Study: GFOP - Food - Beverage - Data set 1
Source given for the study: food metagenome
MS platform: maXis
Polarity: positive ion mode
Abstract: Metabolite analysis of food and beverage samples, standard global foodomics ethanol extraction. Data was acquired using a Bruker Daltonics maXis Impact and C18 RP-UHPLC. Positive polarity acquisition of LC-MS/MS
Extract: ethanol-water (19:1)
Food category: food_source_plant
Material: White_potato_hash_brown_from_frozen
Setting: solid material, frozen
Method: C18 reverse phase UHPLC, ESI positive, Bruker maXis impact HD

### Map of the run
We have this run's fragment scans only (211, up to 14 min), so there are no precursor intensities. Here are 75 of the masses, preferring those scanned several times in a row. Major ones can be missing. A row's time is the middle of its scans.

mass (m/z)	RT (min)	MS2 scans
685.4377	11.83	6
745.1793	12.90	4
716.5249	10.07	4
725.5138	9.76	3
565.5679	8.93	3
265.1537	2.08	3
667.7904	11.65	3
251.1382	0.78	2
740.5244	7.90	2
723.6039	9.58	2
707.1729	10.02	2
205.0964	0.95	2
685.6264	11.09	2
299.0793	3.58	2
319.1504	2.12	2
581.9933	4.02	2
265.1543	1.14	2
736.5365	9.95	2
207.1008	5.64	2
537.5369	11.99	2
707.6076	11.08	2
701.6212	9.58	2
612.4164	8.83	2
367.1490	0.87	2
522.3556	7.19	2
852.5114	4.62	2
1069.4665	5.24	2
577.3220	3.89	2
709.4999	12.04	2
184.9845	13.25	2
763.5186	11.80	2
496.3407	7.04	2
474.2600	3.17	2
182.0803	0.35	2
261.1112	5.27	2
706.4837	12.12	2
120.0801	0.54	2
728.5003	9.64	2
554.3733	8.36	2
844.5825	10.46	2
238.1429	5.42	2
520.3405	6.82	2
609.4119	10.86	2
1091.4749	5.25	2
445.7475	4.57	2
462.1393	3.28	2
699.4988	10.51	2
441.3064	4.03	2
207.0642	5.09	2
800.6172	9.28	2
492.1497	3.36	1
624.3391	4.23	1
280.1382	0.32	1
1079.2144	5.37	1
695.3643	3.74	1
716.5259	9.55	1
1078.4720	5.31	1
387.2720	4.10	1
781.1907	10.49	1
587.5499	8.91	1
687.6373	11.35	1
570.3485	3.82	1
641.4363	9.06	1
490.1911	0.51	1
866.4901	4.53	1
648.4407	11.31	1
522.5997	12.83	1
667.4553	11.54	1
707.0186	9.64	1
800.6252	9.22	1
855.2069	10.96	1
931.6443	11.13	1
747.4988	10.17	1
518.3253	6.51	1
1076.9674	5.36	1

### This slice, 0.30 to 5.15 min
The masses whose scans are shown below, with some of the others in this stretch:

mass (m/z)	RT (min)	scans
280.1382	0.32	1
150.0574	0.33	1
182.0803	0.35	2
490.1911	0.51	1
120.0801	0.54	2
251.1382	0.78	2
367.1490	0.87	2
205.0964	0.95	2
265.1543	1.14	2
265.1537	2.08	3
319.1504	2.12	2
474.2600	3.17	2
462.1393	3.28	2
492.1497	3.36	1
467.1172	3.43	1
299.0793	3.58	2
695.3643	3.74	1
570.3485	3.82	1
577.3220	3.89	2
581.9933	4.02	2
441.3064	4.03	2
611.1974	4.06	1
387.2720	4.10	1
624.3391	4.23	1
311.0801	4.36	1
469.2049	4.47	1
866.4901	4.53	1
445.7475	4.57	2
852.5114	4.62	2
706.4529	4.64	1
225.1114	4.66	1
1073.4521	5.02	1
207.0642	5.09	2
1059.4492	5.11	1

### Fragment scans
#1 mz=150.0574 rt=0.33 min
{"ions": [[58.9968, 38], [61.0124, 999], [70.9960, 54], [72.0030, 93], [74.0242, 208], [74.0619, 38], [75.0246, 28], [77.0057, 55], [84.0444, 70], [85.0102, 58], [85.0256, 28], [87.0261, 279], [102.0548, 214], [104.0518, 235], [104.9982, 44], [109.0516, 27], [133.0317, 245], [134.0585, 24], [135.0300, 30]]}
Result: [M+H]+ of C5H11NO2S: Methionine, CSCCC(N)C(=O)O. (p = 0.96). Likely class: Carboxylic acids and derivatives.
Chance of each structure for C5H11NO2S [M+H]+: 96% Methionine, CSCCC(N)C(=O)O; 4% none of these
Fragment ions: 70.9960 C3H3S+; 74.0242 C2H4NO2+ loss of C3H8S; 77.0057 C2H5OS+ loss of C3H7NO; 84.0444 C4H6NO+; 85.0102 C4H5S+; 87.0261 C4H7S+ loss of CH5NO2; 102.0548 C4H8NO2+ loss of CH4S; 104.0518 C4H10NS+ loss of CH2O2; 104.9982 C3H5O2S+ loss of C2H7N; 133.0317 C5H9O2S+ loss of NH3

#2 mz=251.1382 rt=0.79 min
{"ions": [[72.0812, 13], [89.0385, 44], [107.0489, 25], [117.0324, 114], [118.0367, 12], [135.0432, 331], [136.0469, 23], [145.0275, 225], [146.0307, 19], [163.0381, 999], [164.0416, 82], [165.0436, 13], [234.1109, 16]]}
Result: [M+H]+ of C13H18N2O3, probably Caffeoyl putrescin, NCCCCNC(=O)C=Cc1ccc(O)c(O)c1. (p = 0.88). Likely class: Cinnamic acids and derivatives.
Chance of each structure for C13H18N2O3 [M+H]+: 88% Caffeoyl putrescin, NCCCCNC(=O)C=Cc1ccc(O)c(O)c1; 12% none of these
Fragment ions: 89.0385 C7H5+; 117.0324 C8H5O+; 135.0432 C8H7O2+; 163.0381 C9H7O3+ caffeoyl acylium

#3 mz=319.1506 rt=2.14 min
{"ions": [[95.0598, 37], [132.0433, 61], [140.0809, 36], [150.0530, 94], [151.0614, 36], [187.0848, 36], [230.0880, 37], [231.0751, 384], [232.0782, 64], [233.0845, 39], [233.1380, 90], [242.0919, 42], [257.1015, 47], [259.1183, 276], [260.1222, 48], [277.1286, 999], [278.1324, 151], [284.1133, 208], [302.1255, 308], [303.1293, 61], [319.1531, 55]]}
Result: Best ion formula, uncertain: C14H19N6O3+. (p = 0.77).
Fragment ions: 132.0433 C8H6NO+; 231.0751 C12H11N2O3+ loss of C2H8N4; 233.1380 C12H17N4O+ loss of C2H2N2O2; 242.0919 C13H12N3O2+ loss of CH7N3O; 257.1015 C13H13N4O2+ loss of CH6N2O; 259.1183 C13H15N4O2+ loss of CH4N2O; 277.1286 C13H17N4O3+ loss of CH2N2; 284.1133 C14H14N5O2+ loss of H2O + NH3; 302.1255 C14H16N5O3+ loss of NH3; 319.1531 C14H19N6O3+ (precursor)

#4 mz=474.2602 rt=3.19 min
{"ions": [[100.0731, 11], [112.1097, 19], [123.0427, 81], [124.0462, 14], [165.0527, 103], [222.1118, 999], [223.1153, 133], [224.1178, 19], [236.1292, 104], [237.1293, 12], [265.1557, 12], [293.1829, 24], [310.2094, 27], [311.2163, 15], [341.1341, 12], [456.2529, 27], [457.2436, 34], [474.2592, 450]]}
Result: [M+H]+ of C25H35N3O6, probably Di-dihydrocaffeoyl spermidine, O=C(CCc1ccc(O)c(O)c1)NCCCCNCCCNC(=O)CCc1ccc(O)c(O)c1. (p = 0.80). Likely class: Phenols.
Chance of each structure for C25H35N3O6 [M+H]+: 80% Di-dihydrocaffeoyl spermidine, O=C(CCc1ccc(O)c(O)c1)NCCCCNCCCNC(=O)CCc1ccc(O)c(O)c1; 6% NCCCCN(CCCNC(=O)CCc1ccc(O)c(O)c1)C(=O)CCc1ccc(O)c(O)c1; 3% NCCCNCCCCN(C(=O)CCc1ccc(O)c(O)c1)C(=O)CCc1ccc(O)c(O)c1; 3% NCCCN(CCCCNC(=O)CCc1ccc(O)c(O)c1)C(=O)CCc1ccc(O)c(O)c1; 8% none of these
Fragment ions: 123.0427 C7H7O2+; 165.0527 C9H9O3+; 222.1118 C12H16NO3+; 474.2592 C25H36N3O6+ (precursor)

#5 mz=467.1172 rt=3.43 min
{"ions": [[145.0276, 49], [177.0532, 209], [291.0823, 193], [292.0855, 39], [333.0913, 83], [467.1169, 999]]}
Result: Likely COc1cc(C=CC(=O)OCC(O)COC2OC(C(=O)O)C(O)C(O)C2O)ccc1O or a close isomer (C19H24O12, [M+Na]+). (p = 0.79). Likely class: Organooxygen compounds.
Chance of each structure for C19H24O12 [M+Na]+: 20% COc1cc(C=CC(=O)OCC(O)COC2OC(C(=O)O)C(O)C(O)C2O)ccc1O; 4% COc1cc(C=CC(=O)OCC(CO)OC2OC(C(=O)O)C(O)C(O)C2O)ccc1O (in silico); 76% none of these
Fragment ions: 145.0276 C9H5O2+; 291.0823 C13H16NaO6+; 333.0913 C15H18NaO7+; 467.1169 C19H24NaO12+ (precursor)

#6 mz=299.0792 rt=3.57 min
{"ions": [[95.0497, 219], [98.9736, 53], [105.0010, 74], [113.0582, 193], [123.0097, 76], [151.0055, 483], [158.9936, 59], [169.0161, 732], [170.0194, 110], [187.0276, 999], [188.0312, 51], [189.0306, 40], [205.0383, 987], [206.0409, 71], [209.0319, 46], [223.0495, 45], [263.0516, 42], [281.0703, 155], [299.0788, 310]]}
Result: Reads as calcium adduct ion (CaC12H19O6+). (p = 0.54)

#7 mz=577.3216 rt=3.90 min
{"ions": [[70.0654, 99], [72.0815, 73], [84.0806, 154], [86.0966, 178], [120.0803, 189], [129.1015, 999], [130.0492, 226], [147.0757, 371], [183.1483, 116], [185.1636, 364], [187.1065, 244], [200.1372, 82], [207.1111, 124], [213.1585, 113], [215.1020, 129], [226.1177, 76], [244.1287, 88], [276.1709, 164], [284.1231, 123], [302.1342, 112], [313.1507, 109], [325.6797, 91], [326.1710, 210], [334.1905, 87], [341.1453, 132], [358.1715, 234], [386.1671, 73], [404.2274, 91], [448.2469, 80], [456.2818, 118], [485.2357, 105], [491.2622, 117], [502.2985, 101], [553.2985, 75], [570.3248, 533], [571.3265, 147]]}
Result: Small ions: 86.0966 C5H12N+, 84.0806 C5H10N+, 72.0815 C4H10N+, 70.0654 C4H8N+. Formula: undetermined. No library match.

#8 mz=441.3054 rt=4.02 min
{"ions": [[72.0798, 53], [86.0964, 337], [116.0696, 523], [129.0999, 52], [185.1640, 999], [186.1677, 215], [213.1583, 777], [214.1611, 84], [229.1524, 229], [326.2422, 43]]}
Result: Likely formula C22H40N4O5 ([M+H]+, ion C22H41N4O5+). A better scan would help confirm this. (p = 0.93).
Fragment ions: 72.0798 C4H10N+; 86.0964 C5H12N+; 116.0696 C5H10NO2+; 129.0999 C6H13N2O+; 185.1640 C10H21N2O+; 213.1583 C11H21N2O2+; 229.1524 C11H21N2O3+; 326.2422 C17H32N3O3+

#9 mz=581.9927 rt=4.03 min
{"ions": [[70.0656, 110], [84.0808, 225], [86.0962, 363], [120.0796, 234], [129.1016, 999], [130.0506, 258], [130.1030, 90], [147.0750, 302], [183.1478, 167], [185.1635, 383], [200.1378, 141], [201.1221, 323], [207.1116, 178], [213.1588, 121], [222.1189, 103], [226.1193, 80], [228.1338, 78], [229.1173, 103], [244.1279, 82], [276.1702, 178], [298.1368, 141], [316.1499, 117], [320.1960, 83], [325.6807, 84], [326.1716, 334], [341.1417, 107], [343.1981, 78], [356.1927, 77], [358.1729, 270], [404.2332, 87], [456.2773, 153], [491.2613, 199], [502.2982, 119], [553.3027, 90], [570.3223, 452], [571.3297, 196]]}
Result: Small ions: 86.0962 C5H12N+, 84.0808 C5H10N+, 70.0656 C4H8N+. Formula: undetermined. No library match.

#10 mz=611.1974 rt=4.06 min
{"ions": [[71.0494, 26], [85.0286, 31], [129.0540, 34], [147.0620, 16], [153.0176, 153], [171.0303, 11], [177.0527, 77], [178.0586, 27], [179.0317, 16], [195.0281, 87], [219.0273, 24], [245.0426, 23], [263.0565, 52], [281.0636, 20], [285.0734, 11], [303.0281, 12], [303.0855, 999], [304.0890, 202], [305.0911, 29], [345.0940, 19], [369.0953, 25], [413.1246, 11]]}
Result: [M+H]+ of C28H34O15; a weak lead is Hesperidin, COc1ccc(C2CC(=O)c3c(O)cc(OC4OC(COC5OC(C)C(O)C(O)C5O)C(O)C(O)C4O)cc3O2)cc1O or something close to it. (p = 0.52). Likely class: Flavonoids.
Fragment ions: 153.0176 C7H5O4+; 177.0527 C10H9O3+; 195.0281 C9H7O5+; 263.0565 C13H11O6+; 303.0855 C16H15O6+

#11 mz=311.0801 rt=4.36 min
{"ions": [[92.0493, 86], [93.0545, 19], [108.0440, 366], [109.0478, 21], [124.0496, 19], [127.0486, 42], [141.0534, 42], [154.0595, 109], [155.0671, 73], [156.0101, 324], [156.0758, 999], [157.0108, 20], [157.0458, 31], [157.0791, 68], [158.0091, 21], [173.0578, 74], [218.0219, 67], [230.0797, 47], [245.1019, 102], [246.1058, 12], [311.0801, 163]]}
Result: [M+H]+ of C12H14N4O4S, probably Sulfadimethoxine, COc1cc(NS(=O)(=O)c2ccc(N)cc2)nc(OC)n1. (p = 0.79). Likely class: Benzene and substituted derivatives.
Chance of each structure for C12H14N4O4S [M+H]+: 79% Sulfadimethoxine, COc1cc(NS(=O)(=O)c2ccc(N)cc2)nc(OC)n1; 9% sulphamoprine, COc1cc(OC)nc(NS(=O)(=O)c2ccc(N)cc2)n1; 5% Sulfadoxine, COc1ncnc(NS(=O)(=O)c2ccc(N)cc2)c1OC; 7% none of these
Fragment ions: 92.0493 C6H6N+; 108.0440 C6H6NO+; 127.0486 C5H7N2O2+; 141.0534 C7H9O3+; 154.0595 C6H8N3O2+; 156.0101 C6H6NO2S+; 156.0758 C6H10N3O2+; 218.0219 C6H8N3O4S+ loss of C6H7N; 245.1019 C12H13N4O2+ loss of H2O2S; 311.0801 C12H15N4O4S+ (precursor)

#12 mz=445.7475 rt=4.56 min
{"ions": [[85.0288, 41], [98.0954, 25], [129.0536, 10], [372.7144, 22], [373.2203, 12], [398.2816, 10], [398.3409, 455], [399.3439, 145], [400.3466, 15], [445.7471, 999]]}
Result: Small ions: 98.0954 C6H12N+, 85.0288 C4H5O2+. Formula: undetermined. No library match.

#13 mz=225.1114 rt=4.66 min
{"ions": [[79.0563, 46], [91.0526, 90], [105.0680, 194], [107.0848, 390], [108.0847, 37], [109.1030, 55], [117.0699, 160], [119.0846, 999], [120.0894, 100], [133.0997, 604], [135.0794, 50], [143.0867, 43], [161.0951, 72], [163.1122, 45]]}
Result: Likely formula C12H16O4 ([M+H]+, ion C12H17O4+). A better scan would help confirm this. (p = 0.92).
Chance of each structure for C12H16O4 [M+H]+: 6% adamantane-1,3-dicarboxylic acid, O=C(O)C12CC3CC(C1)CC(C(=O)O)(C3)C2; 6% CC1OC(=O)C23CC(C)(O)OC2C=CCC13; 4% Vibralactone B, CC(C)=CCC12C(=O)OC1CC1(CO)OC12; 84% none of these
Fragment ions: 91.0526 C7H7+; 105.0680 C8H9+; 107.0848 C8H11+; 117.0699 C9H9+; 119.0846 C9H11+; 133.0997 C10H13+ loss of C2H4O4; 135.0794 C9H11O+ loss of C3H6O3; 143.0867 C11H11+; 161.0951 C11H13O+ loss of CH2O2 + H2O; 163.1122 C11H15O+ loss of CH2O3

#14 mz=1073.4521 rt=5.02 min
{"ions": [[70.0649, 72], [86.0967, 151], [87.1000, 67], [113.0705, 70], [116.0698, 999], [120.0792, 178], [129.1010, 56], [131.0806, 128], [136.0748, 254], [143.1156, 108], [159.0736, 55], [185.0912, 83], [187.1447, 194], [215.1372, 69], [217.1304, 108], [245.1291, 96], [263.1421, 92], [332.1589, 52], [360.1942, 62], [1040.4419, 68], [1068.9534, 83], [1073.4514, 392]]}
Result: Small ions: 116.0698 C5H10NO2+, 86.0967 C5H12N+, 70.0649 C4H8N+. Formula: undetermined. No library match.

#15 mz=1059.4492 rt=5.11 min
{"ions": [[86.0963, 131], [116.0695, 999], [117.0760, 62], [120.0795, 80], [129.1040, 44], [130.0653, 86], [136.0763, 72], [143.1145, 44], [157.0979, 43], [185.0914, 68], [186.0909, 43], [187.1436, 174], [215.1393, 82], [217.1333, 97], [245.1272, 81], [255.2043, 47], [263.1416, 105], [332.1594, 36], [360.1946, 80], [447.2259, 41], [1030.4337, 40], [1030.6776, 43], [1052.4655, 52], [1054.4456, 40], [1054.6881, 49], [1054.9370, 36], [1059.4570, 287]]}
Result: Small ions: 116.0695 C5H10NO2+, 86.0963 C5H12N+. Formula: undetermined. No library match.

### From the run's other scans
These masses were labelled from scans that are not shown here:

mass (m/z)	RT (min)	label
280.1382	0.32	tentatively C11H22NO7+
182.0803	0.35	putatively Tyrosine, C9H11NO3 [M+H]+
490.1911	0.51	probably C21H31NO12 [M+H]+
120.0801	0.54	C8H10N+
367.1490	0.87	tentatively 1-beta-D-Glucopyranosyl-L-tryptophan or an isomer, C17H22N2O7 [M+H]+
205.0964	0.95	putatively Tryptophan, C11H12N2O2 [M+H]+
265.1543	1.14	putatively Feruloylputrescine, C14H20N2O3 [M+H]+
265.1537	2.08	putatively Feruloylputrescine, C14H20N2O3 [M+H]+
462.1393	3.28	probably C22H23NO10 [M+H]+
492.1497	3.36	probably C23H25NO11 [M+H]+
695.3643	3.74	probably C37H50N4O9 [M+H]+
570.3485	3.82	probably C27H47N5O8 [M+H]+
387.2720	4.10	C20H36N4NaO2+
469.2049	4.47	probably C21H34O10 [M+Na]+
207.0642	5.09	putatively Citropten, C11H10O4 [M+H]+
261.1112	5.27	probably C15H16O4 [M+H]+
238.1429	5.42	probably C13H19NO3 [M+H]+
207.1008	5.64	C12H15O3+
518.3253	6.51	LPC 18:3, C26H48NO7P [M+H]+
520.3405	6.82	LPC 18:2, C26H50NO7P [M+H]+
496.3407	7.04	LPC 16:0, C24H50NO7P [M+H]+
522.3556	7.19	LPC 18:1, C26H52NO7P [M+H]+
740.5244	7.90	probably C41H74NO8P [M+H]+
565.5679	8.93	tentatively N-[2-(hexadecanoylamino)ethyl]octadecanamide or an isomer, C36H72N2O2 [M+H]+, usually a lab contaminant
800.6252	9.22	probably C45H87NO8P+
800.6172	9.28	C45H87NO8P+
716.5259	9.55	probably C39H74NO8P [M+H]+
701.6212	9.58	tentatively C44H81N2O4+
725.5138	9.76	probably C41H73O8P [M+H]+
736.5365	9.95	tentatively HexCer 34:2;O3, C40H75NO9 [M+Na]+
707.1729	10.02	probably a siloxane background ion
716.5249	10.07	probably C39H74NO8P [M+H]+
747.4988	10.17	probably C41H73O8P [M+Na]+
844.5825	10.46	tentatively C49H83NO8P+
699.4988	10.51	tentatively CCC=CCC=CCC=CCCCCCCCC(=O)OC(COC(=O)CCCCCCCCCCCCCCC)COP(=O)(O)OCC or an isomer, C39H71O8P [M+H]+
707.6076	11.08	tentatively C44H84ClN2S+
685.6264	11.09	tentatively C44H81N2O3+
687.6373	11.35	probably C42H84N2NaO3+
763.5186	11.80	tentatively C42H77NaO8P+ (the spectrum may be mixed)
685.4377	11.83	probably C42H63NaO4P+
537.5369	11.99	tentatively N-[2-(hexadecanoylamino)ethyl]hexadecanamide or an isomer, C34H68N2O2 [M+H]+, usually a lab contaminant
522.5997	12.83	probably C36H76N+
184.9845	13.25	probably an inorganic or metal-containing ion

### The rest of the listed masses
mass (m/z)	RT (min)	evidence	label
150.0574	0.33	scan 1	Methionine, C5H11NO2S [M+H]+
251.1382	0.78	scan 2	likely Caffeoyl putrescin, C13H18N2O3 [M+H]+
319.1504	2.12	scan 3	tentatively C14H19N6O3+
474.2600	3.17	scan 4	likely Di-dihydrocaffeoyl spermidine, C25H35N3O6 [M+H]+
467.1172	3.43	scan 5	likely COc1cc(C=CC(=O)OCC(O)COC2OC(C(=O)O)C(O)C(O)C2O)ccc1O or an isomer, C19H24O12 [M+Na]+
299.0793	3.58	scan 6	probably a calcium adduct ion
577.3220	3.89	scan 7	no label
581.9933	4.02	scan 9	no label
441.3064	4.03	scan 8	probably C22H40N4O5 [M+H]+
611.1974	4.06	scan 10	tentatively Hesperidin or an isomer, C28H34O15 [M+H]+
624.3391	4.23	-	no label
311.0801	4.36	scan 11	likely Sulfadimethoxine, C12H14N4O4S [M+H]+, often an added standard
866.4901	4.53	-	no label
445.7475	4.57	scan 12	no label
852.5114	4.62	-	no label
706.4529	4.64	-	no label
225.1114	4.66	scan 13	probably C12H16O4 [M+H]+
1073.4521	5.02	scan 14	no label
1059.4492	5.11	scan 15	no label
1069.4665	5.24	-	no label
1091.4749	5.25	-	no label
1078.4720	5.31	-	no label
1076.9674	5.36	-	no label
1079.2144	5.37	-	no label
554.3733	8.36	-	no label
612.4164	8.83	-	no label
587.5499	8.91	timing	probably [M+Na]+ of the molecule that gives 565.5679 (tentatively N-[2-(hexadecanoylamino)ethyl]octadecanamide or an isomer), usually a lab contaminant
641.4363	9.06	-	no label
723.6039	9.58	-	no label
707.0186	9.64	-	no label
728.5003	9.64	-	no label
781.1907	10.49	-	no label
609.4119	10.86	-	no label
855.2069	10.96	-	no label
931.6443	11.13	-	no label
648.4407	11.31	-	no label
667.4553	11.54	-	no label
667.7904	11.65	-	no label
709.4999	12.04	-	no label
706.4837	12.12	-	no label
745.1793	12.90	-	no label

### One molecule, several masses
- At 8.93 min, 2 masses probably come from one molecule, tentatively N-[2-(hexadecanoylamino)ethyl]octadecanamide or an isomer (C36H72N2O2), usually a lab contaminant: 565.5679 [M+H]+ and 587.5499 [M+Na]+.